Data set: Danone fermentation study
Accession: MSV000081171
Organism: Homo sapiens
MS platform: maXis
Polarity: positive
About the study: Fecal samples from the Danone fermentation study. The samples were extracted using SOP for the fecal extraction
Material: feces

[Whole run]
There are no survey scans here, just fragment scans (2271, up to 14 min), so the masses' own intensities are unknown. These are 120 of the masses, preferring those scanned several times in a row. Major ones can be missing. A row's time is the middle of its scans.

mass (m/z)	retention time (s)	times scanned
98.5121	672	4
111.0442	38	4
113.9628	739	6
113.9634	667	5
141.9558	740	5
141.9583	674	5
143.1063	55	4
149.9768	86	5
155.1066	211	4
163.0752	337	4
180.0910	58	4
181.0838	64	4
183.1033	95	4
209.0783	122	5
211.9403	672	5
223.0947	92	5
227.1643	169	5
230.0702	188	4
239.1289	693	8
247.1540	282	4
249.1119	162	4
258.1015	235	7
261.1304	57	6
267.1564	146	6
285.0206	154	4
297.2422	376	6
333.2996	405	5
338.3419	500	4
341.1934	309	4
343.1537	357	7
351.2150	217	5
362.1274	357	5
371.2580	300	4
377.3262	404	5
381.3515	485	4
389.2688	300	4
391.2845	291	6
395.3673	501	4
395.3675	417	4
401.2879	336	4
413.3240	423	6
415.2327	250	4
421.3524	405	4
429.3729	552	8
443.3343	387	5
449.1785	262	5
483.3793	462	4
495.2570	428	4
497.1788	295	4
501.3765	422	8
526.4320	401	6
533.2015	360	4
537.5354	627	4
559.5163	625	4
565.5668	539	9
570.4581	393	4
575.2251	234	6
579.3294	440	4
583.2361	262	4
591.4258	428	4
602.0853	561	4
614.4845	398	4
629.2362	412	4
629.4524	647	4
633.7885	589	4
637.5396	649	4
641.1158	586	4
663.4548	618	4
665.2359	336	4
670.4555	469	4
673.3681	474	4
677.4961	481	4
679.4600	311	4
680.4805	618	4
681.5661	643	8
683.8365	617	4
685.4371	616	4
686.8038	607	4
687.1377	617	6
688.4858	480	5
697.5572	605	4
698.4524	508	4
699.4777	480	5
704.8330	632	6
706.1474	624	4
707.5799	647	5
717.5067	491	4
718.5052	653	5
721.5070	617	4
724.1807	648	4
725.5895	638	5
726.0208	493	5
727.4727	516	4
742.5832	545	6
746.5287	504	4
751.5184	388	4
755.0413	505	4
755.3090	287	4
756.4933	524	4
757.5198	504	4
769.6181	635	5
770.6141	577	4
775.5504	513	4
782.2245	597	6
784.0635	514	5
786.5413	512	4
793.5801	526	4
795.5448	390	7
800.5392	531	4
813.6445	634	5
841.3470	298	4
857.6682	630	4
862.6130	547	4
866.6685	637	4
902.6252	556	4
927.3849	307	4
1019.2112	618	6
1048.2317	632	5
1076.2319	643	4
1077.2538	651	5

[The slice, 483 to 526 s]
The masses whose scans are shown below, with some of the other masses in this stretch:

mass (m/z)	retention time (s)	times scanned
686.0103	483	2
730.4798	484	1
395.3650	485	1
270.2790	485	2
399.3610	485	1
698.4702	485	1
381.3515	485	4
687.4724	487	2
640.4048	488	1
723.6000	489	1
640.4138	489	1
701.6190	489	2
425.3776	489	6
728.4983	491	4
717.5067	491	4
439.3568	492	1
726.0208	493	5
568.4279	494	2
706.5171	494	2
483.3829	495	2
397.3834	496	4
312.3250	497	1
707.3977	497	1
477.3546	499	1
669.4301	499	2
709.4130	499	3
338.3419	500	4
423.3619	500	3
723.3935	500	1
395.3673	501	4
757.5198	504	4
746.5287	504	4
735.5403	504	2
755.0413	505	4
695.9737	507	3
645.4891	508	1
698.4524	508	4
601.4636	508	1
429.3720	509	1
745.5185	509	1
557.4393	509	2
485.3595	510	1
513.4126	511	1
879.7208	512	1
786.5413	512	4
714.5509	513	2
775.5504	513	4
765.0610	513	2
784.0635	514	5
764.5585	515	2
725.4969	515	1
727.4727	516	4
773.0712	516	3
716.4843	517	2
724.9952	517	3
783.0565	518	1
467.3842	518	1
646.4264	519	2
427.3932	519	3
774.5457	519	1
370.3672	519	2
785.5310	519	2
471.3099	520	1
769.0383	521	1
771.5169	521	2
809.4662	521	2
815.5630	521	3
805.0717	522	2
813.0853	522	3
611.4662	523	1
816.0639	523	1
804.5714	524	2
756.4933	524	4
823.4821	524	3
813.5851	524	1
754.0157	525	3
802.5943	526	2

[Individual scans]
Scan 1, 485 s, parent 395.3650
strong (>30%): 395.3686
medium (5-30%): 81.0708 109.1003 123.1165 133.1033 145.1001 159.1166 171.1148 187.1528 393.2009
Tentative composition C29H47+. A better scan would help confirm this.

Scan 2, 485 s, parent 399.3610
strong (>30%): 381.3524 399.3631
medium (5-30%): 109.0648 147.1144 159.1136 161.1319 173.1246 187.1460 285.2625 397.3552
Tentative composition C28H47O+.

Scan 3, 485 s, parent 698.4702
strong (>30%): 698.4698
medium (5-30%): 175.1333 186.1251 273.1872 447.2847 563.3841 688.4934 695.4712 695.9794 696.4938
Unassigned.

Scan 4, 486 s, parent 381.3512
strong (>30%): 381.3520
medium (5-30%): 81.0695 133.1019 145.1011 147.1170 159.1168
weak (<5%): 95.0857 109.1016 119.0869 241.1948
Likely formula C28H48O2 ([M+H-2H2O]+, ion C28H45+).
Structure candidates for C28H48O2 [M+H-2H2O]+, most likely first: CC(C)C(C)CCC(C)C1CCC2C3C(O)C=C4CC(O)CCC4(C)C3CCC12C 0.10; not listed 0.90
Annotated peaks: 381.3520 C28H45+ (precursor); 241.1948 C18H25+; 159.1168 C12H15+; 147.1170 C11H15+; 145.1011 C11H13+; 133.1019 C10H13+; 109.1016 C8H13+; 95.0857 C7H11+; 81.0695 C6H9+

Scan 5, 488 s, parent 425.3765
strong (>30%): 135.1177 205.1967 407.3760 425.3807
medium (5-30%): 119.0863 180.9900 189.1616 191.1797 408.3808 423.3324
Unassigned.

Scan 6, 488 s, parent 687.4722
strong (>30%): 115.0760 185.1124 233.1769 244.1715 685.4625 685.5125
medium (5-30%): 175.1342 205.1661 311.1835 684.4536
Low-mass fragments fit 115.0760 C6H11O2+.

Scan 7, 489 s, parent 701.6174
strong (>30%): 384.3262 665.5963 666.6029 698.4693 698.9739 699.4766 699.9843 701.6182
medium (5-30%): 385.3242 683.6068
Tentative composition C44H81N2O4+.

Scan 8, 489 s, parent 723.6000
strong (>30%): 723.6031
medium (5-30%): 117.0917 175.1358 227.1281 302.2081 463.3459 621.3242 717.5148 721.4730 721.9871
Tentative composition C44H80N2NaO4+. Another ion of the same compound would help confirm this.

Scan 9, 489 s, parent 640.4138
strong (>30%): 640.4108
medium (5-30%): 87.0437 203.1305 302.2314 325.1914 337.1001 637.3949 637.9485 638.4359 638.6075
Low-mass fragments fit 87.0437 C4H7O2+.

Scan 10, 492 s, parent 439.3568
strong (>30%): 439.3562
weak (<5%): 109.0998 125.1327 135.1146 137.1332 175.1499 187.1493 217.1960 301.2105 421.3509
Tentative composition C30H47O2+.

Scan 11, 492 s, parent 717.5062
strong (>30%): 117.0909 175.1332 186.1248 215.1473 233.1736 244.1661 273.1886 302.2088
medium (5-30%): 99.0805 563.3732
Low-mass fragments fit 99.0805 C6H11O+.

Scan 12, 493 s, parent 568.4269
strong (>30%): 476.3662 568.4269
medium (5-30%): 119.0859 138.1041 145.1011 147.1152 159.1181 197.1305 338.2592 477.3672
Low-mass fragments fit 145.1011 C11H13+, 119.0859 C9H11+.

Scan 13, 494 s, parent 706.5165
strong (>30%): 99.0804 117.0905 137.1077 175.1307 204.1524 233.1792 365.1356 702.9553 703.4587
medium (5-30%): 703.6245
Low-mass fragments fit 137.1077 C8H13N2+, 99.0804 C6H11O+.

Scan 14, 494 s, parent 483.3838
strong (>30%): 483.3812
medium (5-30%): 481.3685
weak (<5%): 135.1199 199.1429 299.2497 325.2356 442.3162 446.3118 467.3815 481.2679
Tentative composition C32H51O3+.

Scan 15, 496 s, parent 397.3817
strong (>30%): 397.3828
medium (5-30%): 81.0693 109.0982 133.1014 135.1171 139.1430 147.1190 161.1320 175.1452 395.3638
Composition C29H49+; not identified further. A better scan would help confirm this.

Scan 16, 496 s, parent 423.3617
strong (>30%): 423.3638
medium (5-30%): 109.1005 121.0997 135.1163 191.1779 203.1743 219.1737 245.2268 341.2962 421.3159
Tentative composition C30H47O+.

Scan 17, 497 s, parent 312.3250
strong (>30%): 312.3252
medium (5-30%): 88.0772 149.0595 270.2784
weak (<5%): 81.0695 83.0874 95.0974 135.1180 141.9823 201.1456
Tentative composition C20H42NO+. A better scan would help confirm this.

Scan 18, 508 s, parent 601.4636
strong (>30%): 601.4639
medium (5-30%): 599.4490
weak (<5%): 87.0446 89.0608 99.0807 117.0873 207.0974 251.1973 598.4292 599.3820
Low-mass fragments fit 99.0807 C6H11O+, 87.0446 C4H7O2+.

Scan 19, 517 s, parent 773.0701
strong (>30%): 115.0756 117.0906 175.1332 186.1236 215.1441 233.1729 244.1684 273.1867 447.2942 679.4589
Low-mass fragments fit 115.0756 C6H11O2+.

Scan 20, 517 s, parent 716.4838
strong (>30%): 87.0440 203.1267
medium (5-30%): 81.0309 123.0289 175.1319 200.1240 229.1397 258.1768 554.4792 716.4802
Low-mass fragments fit 87.0440 C4H7O2+.

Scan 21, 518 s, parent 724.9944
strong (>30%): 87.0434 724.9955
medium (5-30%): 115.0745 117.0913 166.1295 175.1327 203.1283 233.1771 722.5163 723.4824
Low-mass fragments fit 117.0913 C6H13O2+, 87.0434 C4H7O2+.

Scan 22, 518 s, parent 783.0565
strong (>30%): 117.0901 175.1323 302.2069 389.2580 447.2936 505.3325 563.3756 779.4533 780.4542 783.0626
No annotation.

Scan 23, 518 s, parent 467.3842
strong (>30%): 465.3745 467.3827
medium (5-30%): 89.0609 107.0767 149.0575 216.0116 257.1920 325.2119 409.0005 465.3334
Tentative composition C30H52NaO2+. A better scan would help confirm this.

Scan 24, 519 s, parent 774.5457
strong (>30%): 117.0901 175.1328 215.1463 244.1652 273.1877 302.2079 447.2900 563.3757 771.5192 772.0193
No annotation.

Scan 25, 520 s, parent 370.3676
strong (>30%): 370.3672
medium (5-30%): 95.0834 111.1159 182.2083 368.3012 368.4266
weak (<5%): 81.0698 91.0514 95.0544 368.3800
Tentative composition C23H48NO2+.

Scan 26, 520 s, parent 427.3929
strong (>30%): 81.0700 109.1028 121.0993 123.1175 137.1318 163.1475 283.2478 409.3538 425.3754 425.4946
Composition C30H51O+; not identified further.

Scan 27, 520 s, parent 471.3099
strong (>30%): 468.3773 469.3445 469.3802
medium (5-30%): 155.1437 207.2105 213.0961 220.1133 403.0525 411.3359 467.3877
Low-mass fragments fit 155.1437 C10H19O+.

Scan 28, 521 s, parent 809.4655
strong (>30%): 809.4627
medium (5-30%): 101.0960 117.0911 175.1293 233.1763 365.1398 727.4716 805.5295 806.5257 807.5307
Tentative composition C43H69O14+. A better scan would help confirm this.

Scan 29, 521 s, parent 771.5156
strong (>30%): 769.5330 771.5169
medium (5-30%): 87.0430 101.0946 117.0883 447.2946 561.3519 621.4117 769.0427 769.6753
Low-mass fragments fit 87.0430 C4H7O2+.

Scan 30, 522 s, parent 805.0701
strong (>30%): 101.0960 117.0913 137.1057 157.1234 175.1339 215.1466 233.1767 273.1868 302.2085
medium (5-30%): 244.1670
Low-mass fragments fit 117.0913 C6H13O2+, 101.0960 C6H13O+.

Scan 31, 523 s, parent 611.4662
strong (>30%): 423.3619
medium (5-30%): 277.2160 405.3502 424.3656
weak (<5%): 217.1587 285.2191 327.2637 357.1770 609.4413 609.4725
Likely formula C39H62O5 ([M+H]+, ion C39H63O5+). Class: Prenol lipids. A better scan would help confirm this.
Annotated peaks: 423.3619 C30H47O+; 405.3502 C30H45+; 277.2160 C18H29O2+; 217.1587 C15H21O+

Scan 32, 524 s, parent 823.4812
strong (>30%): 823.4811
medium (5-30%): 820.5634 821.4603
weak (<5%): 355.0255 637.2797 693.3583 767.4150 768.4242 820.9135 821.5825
Tentative composition C42H72NaO14+. A better scan would help confirm this.

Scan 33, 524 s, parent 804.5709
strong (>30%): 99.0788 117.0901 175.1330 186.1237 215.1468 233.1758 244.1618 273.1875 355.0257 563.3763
Not annotated.

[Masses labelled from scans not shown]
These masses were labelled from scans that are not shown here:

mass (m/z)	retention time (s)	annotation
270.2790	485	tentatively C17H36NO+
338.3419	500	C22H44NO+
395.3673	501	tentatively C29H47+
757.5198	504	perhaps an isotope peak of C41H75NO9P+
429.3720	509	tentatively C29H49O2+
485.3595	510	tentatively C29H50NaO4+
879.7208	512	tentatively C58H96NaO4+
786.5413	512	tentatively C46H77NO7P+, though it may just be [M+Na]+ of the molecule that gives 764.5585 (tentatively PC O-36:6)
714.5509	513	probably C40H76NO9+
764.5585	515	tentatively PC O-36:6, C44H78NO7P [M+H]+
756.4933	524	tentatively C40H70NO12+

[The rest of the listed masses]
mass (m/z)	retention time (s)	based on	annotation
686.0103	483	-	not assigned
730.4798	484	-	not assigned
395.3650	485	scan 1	tentatively C29H47+
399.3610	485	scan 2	tentatively C28H47O+
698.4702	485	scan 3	not assigned
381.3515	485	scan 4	probably C28H48O2 [M+H-2H2O]+
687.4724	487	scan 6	not assigned
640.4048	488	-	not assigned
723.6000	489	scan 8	tentatively C44H80N2NaO4+
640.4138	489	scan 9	not assigned
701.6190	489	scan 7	tentatively C44H81N2O4+
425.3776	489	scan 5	not assigned
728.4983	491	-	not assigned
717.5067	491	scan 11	not assigned
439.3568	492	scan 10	tentatively C30H47O2+
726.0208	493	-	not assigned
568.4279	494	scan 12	not assigned
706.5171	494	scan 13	not assigned
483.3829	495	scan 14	tentatively C32H51O3+
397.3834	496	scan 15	probably C29H49+
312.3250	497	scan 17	tentatively C20H42NO+
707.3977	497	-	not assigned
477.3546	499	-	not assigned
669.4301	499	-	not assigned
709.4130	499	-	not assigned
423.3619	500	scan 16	tentatively C30H47O+
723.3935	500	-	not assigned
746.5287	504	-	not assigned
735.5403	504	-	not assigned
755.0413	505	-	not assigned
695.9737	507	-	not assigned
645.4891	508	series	likely an ethoxylated polymer, in a series 44.026 Da apart in neutral mass
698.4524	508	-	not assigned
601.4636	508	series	likely an ethoxylated polymer, in a series 44.026 Da apart in neutral mass
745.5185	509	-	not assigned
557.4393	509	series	likely an ethoxylated polymer, in a series 44.026 Da apart in neutral mass
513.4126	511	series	likely an ethoxylated polymer, in a series 44.026 Da apart in neutral mass
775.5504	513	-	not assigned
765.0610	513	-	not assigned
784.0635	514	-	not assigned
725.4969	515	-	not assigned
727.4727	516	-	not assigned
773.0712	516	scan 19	not assigned
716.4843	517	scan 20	not assigned
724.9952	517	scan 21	not assigned
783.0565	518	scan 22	not assigned
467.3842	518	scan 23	tentatively C30H52NaO2+
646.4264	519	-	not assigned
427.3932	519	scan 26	probably C30H51O+
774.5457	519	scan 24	not assigned
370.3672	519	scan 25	tentatively C23H48NO2+
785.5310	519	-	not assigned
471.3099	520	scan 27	not assigned
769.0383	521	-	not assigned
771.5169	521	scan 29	not assigned
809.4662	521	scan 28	tentatively C43H69O14+
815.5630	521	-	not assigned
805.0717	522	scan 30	not assigned
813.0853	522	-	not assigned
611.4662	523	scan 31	probably C39H62O5 [M+H]+
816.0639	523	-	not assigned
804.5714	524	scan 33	not assigned
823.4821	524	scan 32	tentatively C42H72NaO14+
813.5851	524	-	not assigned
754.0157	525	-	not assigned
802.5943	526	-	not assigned